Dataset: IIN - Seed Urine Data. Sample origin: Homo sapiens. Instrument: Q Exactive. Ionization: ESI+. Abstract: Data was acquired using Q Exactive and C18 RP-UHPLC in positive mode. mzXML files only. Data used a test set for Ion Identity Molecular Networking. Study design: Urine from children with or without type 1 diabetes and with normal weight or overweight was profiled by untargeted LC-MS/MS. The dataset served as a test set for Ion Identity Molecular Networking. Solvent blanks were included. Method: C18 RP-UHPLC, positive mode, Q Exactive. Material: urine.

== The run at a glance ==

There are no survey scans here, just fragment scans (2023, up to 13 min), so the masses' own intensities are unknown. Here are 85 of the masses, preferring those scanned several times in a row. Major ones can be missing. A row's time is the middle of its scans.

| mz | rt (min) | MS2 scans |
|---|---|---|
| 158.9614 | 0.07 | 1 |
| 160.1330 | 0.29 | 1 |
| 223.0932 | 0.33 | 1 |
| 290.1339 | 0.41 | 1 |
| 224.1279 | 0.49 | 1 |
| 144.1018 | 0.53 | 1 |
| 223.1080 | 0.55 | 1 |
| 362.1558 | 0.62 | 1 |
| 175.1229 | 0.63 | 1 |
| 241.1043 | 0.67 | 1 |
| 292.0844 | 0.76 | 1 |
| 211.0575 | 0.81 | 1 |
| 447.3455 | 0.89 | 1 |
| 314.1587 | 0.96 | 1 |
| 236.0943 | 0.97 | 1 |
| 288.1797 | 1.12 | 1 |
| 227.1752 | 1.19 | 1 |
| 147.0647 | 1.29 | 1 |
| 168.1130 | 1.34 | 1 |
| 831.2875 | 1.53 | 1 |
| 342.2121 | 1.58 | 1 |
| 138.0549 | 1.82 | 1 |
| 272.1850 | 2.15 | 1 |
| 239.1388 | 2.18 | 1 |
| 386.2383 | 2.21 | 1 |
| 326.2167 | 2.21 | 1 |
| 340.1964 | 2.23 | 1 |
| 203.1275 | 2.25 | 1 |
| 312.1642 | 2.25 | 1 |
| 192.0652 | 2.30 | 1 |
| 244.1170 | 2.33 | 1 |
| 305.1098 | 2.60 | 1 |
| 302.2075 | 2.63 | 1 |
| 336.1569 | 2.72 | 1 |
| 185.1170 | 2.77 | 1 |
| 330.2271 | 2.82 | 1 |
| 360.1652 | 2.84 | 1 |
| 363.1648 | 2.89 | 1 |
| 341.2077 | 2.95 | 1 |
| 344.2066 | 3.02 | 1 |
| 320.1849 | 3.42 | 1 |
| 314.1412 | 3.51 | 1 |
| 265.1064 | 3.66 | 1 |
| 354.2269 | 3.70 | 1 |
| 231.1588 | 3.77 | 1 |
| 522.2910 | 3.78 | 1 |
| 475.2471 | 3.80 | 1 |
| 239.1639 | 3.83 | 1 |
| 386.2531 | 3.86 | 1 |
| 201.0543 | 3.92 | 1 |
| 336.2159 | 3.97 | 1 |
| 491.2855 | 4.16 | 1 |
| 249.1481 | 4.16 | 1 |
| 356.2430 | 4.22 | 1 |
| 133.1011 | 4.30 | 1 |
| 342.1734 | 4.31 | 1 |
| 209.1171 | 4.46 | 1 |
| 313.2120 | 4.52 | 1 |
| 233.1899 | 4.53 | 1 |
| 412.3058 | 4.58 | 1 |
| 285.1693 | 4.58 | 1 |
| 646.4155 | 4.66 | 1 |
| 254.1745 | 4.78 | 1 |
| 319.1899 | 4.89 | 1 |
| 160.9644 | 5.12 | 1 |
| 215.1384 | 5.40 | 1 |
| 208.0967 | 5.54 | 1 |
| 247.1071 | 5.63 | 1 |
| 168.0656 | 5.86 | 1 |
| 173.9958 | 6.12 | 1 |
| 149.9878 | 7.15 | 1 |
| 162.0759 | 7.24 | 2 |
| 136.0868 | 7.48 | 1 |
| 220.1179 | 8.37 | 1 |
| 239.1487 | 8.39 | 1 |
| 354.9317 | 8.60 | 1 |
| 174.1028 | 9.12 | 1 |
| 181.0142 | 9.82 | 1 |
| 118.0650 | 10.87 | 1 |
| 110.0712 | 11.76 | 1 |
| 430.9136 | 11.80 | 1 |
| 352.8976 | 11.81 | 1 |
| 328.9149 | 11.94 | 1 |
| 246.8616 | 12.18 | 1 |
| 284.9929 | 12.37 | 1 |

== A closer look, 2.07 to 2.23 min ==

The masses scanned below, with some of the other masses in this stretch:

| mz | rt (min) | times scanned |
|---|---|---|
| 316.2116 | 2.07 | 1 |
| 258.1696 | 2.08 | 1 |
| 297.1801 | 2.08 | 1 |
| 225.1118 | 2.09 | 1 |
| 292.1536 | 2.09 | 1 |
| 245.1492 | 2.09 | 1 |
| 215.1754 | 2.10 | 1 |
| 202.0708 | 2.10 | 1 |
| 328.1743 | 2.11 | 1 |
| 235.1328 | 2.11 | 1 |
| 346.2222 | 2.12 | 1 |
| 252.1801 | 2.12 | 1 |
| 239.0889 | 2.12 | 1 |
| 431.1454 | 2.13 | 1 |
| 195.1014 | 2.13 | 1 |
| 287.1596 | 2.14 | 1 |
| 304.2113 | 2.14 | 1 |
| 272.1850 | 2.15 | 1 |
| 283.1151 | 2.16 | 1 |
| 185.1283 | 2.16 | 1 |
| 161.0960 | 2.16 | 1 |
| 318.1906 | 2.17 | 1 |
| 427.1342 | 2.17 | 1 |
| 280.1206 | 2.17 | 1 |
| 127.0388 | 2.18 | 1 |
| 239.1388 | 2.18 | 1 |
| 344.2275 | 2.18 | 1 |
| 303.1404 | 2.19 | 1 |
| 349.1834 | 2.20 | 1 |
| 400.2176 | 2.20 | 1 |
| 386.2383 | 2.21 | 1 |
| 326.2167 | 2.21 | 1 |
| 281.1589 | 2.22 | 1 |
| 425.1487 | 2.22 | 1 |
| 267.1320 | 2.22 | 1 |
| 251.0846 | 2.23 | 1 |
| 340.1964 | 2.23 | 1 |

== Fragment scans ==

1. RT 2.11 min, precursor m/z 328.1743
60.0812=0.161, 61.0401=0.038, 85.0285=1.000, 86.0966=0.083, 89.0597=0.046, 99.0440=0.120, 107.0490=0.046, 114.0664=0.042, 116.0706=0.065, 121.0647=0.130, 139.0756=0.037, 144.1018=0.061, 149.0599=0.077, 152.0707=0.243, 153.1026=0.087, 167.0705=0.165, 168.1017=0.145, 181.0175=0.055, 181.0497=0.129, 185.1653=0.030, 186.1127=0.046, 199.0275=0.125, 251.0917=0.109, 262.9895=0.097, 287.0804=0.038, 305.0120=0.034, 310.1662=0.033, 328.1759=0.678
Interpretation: Ion C16H26NO6+, likely [M+H]+ of C16H25NO6; structure open.
Fragment ions: 328.1759 precursor; 251.0917 C13H15O5+; 186.1127 C9H16NO3+; 181.0497 C9H9O4+; 168.1017 C9H14NO2+; 167.0705 C9H11O3+; 152.0707 C8H10NO2+; 149.0599 C9H9O2+; 144.1018 C7H14NO2+; 121.0647 C8H9O+; 116.0706 C5H10NO2+; 107.0490 C7H7O+; 99.0440 C5H7O2+; 89.0597 C4H9O2+; 86.0966 C5H12N+; 85.0285 C4H5O2+; 60.0812 C3H10N+

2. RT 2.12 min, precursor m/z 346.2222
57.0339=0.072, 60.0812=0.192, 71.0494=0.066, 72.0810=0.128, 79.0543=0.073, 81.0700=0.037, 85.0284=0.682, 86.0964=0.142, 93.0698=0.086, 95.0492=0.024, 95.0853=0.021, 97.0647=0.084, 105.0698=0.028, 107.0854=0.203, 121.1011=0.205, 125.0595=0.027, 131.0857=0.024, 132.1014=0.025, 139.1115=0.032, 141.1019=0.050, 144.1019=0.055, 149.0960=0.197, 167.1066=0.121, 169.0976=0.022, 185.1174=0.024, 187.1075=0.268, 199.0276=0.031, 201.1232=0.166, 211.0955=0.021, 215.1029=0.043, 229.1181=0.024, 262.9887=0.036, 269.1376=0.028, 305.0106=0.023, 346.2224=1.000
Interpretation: Fragments are those of a acylcarnitine. Mass fits CAR 10:1;O2, C17H31NO6, as [M+H]+. The places of the oxygens and of any double bond are not determined.
Fragment ions: 346.2224 precursor; 269.1376 C14H21O5+; 167.1066 C10H15O2+; 149.0960 C10H13O+; 144.1019 C7H14NO2+; 139.1115 C9H15O+; 121.1011 C9H13+; 107.0854 C8H11+; 105.0698 C8H9+; 97.0647 C6H9O+; 93.0698 C7H9+; 86.0964 C5H12N+; 85.0284 C4H5O2+; 81.0700 C6H9+; 79.0543 C6H7+; 72.0810 C4H10N+; 71.0494 C4H7O+; 60.0812 C3H10N+; 57.0339 C3H5O+

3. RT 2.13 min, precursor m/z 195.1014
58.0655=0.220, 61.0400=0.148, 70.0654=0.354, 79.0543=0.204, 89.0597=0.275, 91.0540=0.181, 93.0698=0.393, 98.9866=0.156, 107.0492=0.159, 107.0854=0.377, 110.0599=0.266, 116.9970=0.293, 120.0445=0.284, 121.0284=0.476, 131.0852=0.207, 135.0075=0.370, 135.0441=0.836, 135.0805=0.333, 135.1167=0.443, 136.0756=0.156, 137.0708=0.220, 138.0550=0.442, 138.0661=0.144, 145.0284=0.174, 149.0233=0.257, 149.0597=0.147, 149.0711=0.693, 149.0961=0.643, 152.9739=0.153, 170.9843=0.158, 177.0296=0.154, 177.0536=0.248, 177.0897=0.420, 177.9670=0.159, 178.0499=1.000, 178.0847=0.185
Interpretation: Losses from the precursor: CH2O2 to 149.0961, C2H6O to 149.0597, C2H4O2 to 135.0805, CH2O2 + H2O to 131.0852. Low-mass fragments fit 149.0961 C10H13O+, 138.0661 C6H8N3O+, 138.0550 C7H8NO2+, 137.0708 C7H9N2O+, 136.0756 C8H10NO+, 135.1167 C10H15+, 135.0805 C9H11O+, 131.0852 C10H11+, 107.0854 C8H11+, 107.0492 C7H7O+, 93.0698 C7H9+, 91.0540 C7H7+, 89.0597 C4H9O2+, 79.0543 C6H7+, 70.0654 C4H8N+, 58.0655 C3H8N+. Often a marker: 136.0756 (tyrosine immonium), 91.0540 (benzyl or tropylium), 89.0597 (polyethylene glycol unit); isomers are possible. No confident formula. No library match.

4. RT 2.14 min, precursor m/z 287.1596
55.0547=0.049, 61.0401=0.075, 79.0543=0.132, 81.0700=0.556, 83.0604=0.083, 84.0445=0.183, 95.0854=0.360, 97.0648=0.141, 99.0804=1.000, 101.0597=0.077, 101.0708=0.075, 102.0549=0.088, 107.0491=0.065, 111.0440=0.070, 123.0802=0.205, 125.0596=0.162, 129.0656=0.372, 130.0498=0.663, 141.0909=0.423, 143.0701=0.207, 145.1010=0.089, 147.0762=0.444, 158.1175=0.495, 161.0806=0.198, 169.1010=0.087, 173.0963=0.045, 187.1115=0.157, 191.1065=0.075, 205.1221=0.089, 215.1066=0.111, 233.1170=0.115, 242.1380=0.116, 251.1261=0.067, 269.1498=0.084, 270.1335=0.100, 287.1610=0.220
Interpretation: Ion C13H23N2O5+, likely [M+H]+ of C13H22N2O5; structure open.
Fragment ions: 287.1610 precursor; 270.1335 C13H20NO5+ (loss of NH3); 269.1498 C13H21N2O4+ (loss of H2O); 242.1380 C12H20NO4+ (loss of CH3NO); 191.1065 C12H15O2+; 173.0963 C12H13O+; 161.0806 C7H13O4+; 158.1175 C8H16NO2+; 147.0762 C5H11N2O3+; 145.1010 C11H13+; 143.0701 C7H11O3+; 141.0909 C8H13O2+; 130.0498 C5H8NO3+; 129.0656 C5H9N2O2+; 125.0596 C7H9O2+; 123.0802 C8H11O+; 111.0440 C6H7O2+; 107.0491 C7H7O+; 102.0549 C4H8NO2+; 101.0708 C4H9N2O+; 101.0597 C5H9O2+; 99.0804 C6H11O+; 97.0648 C6H9O+; 95.0854 C7H11+; 84.0445 C4H6NO+; 83.0604 C4H7N2+; 81.0700 C6H9+; 79.0543 C6H7+; 55.0547 C4H7+

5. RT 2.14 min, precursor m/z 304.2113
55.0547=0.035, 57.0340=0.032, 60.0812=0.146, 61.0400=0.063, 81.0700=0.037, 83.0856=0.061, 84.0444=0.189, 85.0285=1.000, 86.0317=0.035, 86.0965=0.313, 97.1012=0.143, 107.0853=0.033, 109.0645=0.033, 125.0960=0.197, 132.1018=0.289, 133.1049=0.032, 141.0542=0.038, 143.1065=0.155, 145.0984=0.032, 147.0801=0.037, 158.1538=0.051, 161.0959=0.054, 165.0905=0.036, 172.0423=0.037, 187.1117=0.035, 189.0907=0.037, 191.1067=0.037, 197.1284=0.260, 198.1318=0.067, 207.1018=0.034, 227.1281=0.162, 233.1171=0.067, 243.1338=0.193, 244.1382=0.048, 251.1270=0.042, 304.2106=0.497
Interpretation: [M+H]+ of CAR 8:0;O, C15H29NO5 (rule-based lipid annotation).
Fragment ions: 304.2106 precursor; 227.1281 C12H19O4+; 161.0959 C11H13O+; 158.1538 C9H20NO+; 143.1065 C8H15O2+; 132.1018 C6H14NO2+; 125.0960 C8H13O+; 97.1012 C7H13+; 86.0965 C5H12N+; 85.0285 C4H5O2+; 84.0444 C4H6NO+; 83.0856 C6H11+; 60.0812 C3H10N+

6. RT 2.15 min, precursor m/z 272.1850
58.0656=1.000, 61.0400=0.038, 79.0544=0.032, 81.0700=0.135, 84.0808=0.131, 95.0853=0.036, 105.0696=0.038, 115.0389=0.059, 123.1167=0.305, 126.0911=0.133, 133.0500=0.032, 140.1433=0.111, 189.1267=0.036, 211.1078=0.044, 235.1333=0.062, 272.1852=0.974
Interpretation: Ion C14H26NO4+, likely [M+H]+ of C14H25NO4; structure open. Class: Fatty Acyls.
Fragment ions: 272.1852 precursor; 140.1433 C9H18N+; 126.0911 C7H12NO+; 123.1167 C9H15+; 115.0389 C5H7O3+; 84.0808 C5H10N+; 81.0700 C6H9+; 58.0656 C3H8N+
Structure candidates for C14H25NO4 [M+H]+, most likely first: COC(=O)CCC(=O)OC1CC(C)(C)NC(C)(C)C1 (0.25); CC1(C)CC(OC(=O)CCCC(=O)O)CC(C)(C)N1 (0.23); CC(CC(=O)OC1CC(C)(C)NC(C)(C)C1)C(=O)O (0.04); something else (0.48)

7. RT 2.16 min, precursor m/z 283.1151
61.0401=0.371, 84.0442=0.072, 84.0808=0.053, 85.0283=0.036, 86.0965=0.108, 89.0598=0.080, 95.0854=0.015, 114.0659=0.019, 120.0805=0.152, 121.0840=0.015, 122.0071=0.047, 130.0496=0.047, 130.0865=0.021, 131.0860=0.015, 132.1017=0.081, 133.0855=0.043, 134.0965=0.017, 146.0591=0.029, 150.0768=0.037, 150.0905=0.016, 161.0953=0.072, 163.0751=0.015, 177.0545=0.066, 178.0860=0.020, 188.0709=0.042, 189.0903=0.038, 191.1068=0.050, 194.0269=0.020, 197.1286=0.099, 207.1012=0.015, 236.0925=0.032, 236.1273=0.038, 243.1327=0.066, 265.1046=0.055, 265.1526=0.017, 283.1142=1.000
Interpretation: Losses from the precursor: H2O to 265.1046. Low-mass fragments fit 130.0865 C6H12NO2+, 130.0496 C5H8NO3+, 120.0805 C8H10N+, 114.0659 C4H8N3O+, 89.0598 C4H9O2+, 86.0965 C5H12N+, 85.0283 C4H5O2+, 84.0808 C5H10N+, 84.0442 C4H6NO+. Often a marker: 120.0805 (phenylalanine immonium), 89.0598 (polyethylene glycol unit), 86.0965 (leucine or isoleucine immonium); isomers are possible. Candidate ion formulas, none certain: C10H15N6O4+, score 0.17. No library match.

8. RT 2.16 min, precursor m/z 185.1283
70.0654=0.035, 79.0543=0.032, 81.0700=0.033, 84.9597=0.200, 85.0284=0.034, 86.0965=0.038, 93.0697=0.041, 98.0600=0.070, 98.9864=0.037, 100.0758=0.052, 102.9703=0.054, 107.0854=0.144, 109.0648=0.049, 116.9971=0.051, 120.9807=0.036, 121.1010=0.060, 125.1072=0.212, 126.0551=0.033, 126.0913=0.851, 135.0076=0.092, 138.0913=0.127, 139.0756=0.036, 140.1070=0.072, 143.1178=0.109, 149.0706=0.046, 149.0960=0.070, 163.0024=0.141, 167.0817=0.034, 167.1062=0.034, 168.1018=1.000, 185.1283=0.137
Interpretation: Ion formula C9H17N2O2+; adduct and structure open.
Fragment ions: 185.1283 precursor; 168.1018 C9H14NO2+ (loss of NH3); 143.1178 C7H15N2O+ (loss of C2H2O); 140.1070 C8H14NO+ (loss of CH3NO); 138.0913 C8H12NO+ (loss of CH5NO); 126.0913 C7H12NO+ (loss of C2H5NO); 125.1072 C7H13N2+ (loss of C2H4O2); 109.0648 C7H9O+ (loss of C2H8N2O); 107.0854 C8H11+ (loss of CH6N2O2); 100.0758 C5H10NO+ (loss of C4H7NO); 98.0600 C5H8NO+ (loss of C4H9NO); 93.0697 C7H9+ (loss of C2H8N2O2)

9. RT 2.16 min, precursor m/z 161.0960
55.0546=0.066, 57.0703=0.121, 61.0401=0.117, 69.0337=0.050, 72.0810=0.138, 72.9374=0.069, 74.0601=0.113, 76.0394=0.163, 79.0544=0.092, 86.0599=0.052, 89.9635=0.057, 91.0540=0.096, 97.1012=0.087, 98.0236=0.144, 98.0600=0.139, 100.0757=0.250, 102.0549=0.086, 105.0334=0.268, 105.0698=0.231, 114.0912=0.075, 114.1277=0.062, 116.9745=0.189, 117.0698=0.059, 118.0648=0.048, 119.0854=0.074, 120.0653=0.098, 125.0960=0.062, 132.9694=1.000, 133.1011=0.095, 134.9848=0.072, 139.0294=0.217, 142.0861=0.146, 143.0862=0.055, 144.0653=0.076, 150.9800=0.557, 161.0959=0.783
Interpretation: Ion formula probably C11H13O+. Much of the strong signal is not assigned to this ion.

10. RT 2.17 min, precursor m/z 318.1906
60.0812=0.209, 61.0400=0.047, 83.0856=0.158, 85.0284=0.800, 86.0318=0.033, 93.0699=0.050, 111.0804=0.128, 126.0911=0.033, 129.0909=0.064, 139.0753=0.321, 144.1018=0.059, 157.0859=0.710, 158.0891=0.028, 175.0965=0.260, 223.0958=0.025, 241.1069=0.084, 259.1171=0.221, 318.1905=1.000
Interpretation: A weak lead: CAR 8:1;O2, C15H27NO6, [M+H]+.
Fragment ions: 318.1905 precursor; 259.1171 C12H19O6+ (loss of C3H9N); 241.1069 C12H17O5+; 175.0965 C8H15O4+; 157.0859 C8H13O3+; 144.1018 C7H14NO2+; 139.0753 C8H11O2+; 129.0909 C7H13O2+; 126.0911 C7H12NO+; 111.0804 C7H11O+; 93.0699 C7H9+; 85.0284 C4H5O2+; 83.0856 C6H11+; 60.0812 C3H10N+

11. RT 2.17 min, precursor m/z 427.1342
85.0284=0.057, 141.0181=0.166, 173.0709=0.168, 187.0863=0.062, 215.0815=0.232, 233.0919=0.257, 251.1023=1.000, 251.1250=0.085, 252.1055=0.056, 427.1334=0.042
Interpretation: Ion C18H23N2O10+, likely [M+H]+ of C18H22N2O10; structure open.
Fragment ions: 427.1334 precursor; 251.1023 C12H15N2O4+; 233.0919 C12H13N2O3+; 215.0815 C12H11N2O2+; 187.0863 C11H11N2O+; 173.0709 C10H9N2O+; 141.0181 C6H5O4+; 85.0284 C4H5O2+

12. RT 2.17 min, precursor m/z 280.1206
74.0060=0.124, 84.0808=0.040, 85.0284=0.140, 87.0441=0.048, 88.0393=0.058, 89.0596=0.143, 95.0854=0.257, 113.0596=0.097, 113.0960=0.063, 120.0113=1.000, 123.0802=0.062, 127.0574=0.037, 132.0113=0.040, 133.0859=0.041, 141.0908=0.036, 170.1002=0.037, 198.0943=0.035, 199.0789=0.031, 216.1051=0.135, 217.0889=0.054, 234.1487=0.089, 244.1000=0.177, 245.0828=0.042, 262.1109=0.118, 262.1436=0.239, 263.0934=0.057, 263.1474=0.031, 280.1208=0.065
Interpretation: Ion C11H22NO5S+, likely [M+H]+ of C11H21NO5S; structure open. Class: Carboxylic acids and derivatives.
Fragment ions: 280.1208 precursor; 263.0934 C11H19O5S+ (loss of NH3); 262.1109 C11H20NO4S+ (loss of H2O); 244.1000 C11H18NO3S+ (loss of 2 H2O); 217.0889 C10H17O3S+ (loss of CH5NO2); 216.1051 C10H18NO2S+ (loss of CH2O2 + H2O); 133.0859 C6H13O3+; 123.0802 C8H11O+; 120.0113 C3H6NO2S+; 113.0960 C7H13O+; 113.0596 C6H9O2+; 95.0854 C7H11+; 89.0596 C4H9O2+; 88.0393 C3H6NO2+; 87.0441 C4H7O2+; 85.0284 C4H5O2+; 84.0808 C5H10N+; 74.0060 C2H4NS+
Structure candidates for C11H21NO5S [M+H]+, most likely first: CCCCCC(O)C(SCC(N)C(=O)O)C(=O)O (in silico) (0.15); something else (0.85)

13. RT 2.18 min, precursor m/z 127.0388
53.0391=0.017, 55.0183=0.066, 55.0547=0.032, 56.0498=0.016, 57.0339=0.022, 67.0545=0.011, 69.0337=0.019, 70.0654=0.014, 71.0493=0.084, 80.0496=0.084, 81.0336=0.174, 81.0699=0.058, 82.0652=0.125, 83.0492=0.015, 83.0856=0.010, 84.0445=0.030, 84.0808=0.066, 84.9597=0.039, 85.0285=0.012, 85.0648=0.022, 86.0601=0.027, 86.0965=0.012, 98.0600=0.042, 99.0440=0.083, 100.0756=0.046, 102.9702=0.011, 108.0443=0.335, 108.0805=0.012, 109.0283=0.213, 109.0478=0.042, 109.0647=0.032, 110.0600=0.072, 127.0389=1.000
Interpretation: Losses from the precursor: H2O to 109.0283, CO to 99.0440, CH2O2 to 81.0336. Low-mass fragments fit 109.0283 C6H5O2+, 99.0440 C5H7O2+, 81.0336 C5H5O+, 71.0493 C4H7O+, 69.0337 C4H5O+, 57.0339 C3H5O+, 55.0547 C4H7+, 55.0183 C3H3O+, 53.0391 C4H5+. No confident formula. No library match.

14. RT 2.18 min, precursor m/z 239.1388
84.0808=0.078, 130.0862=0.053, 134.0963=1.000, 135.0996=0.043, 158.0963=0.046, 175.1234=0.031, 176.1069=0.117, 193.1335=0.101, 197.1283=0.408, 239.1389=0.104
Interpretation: Ion C12H19N2O3+, likely [M+H]+ of C12H18N2O3; structure open.
Fragment ions: 239.1389 precursor; 197.1283 C10H17N2O2+ (loss of C2H2O); 193.1335 C11H17N2O+ (loss of CH2O2); 176.1069 C11H14NO+ (loss of CH5NO2); 158.0963 C11H12N+; 134.0963 C9H12N+; 130.0862 C6H12NO2+; 84.0808 C5H10N+
Structure candidates for C12H18N2O3 [M+H]+, most likely first: CC(=O)NC(CCCCn1cccc1)C(=O)O (in silico) (0.13); CC(=O)c1cccn1CCCCC(N)C(=O)O (in silico) (0.06); something else (0.81)

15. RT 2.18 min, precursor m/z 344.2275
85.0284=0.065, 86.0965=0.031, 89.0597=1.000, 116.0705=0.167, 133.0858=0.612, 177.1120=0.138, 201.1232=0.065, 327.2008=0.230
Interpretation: heptaethylene glycol, OCCOCCOCCOCCOCCOCCOCCO; C14H30O8, [M+NH4]+. No standard was run.
Fragment ions: 327.2008 C14H31O8+ (loss of NH3); 177.1120 C8H17O4+; 133.0858 C6H13O3+; 89.0597 C4H9O2+; 85.0284 C4H5O2+
Structure candidates for C14H30O8 [M+NH4]+, most likely first: heptaethylene glycol, OCCOCCOCCOCCOCCOCCOCCO (0.95); something else (0.05)

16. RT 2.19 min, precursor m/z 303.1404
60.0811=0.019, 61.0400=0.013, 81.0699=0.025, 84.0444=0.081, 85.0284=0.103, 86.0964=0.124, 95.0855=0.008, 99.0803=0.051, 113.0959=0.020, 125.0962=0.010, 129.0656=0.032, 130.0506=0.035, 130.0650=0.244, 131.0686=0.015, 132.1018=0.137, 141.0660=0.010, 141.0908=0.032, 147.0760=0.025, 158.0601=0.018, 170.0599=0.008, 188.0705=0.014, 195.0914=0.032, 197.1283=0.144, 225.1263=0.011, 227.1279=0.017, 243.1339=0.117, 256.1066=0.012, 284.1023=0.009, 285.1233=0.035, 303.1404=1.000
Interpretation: Low-mass fragments fit 147.0760 C5H11N2O3+, 99.0803 C6H11O+, 86.0964 C5H12N+, 85.0284 C4H5O2+, 84.0444 C4H6NO+, 81.0699 C6H9+, 60.0811 C3H10N+. Often a marker: 86.0964 (leucine or isoleucine immonium), 85.0284 (the acylcarnitine marker), 84.0444 (glutamate or glutamine fragment); isomers are possible. No confident formula. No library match.

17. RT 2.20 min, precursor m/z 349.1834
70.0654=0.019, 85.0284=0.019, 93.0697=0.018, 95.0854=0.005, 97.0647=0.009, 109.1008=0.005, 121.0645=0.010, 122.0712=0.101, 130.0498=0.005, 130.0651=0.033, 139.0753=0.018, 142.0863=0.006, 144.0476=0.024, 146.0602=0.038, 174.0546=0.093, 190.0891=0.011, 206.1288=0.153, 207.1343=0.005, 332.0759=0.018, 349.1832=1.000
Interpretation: Elutes with scan 15, and the two masses fit one molecule, C14H30O8, as [M+NH4]+ there and [M+Na]+ here. Without that clue: Low-mass fragments fit 130.0651 C9H8N+, 122.0712 C6H8N3+, 97.0647 C6H9O+, 93.0697 C7H9+, 85.0284 C4H5O2+, 70.0654 C4H8N+. Often a marker: 130.0651 (indole methylene); isomers are possible. No confident formula. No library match.

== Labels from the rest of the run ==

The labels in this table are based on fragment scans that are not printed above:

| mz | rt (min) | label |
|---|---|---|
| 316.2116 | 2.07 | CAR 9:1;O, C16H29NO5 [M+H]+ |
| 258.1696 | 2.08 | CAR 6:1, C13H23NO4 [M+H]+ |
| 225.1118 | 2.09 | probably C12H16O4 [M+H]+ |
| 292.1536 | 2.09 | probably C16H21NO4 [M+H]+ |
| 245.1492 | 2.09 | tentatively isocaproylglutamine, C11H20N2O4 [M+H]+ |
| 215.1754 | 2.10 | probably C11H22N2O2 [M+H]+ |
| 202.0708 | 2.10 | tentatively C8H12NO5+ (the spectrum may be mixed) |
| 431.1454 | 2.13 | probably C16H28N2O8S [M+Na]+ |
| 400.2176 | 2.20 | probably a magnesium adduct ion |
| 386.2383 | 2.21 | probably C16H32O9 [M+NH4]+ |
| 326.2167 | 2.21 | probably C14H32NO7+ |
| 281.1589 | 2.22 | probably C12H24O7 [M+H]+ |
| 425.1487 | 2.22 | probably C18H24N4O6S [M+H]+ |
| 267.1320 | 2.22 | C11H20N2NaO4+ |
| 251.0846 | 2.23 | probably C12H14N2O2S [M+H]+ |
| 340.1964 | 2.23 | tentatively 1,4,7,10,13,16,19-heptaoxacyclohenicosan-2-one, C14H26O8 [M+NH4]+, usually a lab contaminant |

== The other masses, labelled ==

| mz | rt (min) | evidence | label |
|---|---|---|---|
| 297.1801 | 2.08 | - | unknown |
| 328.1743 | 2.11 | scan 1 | probably C16H25NO6 [M+H]+ |
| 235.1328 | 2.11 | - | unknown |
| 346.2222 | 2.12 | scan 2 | CAR 10:1;O2, C17H31NO6 [M+H]+ |
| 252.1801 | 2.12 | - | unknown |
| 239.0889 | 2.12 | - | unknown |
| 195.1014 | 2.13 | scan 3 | unknown |
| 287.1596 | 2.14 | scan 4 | probably C13H22N2O5 [M+H]+ |
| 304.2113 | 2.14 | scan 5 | CAR 8:0;O, C15H29NO5 [M+H]+ |
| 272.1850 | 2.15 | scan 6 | probably C14H25NO4 [M+H]+ |
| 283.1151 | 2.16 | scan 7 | unknown |
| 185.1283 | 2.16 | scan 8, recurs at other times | C9H17N2O2+ (perhaps background, or a peak's tail) |
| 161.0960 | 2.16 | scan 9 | tentatively C11H13O+ (the spectrum may be mixed) |
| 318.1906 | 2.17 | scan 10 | tentatively CAR 8:1;O2, C15H27NO6 [M+H]+ |
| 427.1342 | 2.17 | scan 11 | probably C18H22N2O10 [M+H]+ |
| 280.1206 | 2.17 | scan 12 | probably C11H21NO5S [M+H]+ |
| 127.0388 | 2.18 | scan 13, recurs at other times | unknown (perhaps background, or a peak's tail) |
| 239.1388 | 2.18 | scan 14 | probably C12H18N2O3 [M+H]+ |
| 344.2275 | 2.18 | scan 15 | heptaethylene glycol, C14H30O8 [M+NH4]+, usually a lab contaminant |
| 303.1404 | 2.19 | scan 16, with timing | probably [M+Na]+ of the molecule that gives 281.1589 (C12H24O7) |
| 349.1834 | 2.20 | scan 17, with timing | probably [M+Na]+ of the molecule that gives 344.2275 (heptaethylene glycol), usually a lab contaminant |

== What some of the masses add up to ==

- At 2.18 min, 2 masses probably come from one molecule, heptaethylene glycol (C14H30O8), usually a lab contaminant: 344.2275 [M+NH4]+ and 349.1834 [M+Na]+.
- At 2.22 min, 2 masses probably come from one molecule, C12H24O7: 281.1589 [M+H]+ and 303.1404 [M+Na]+.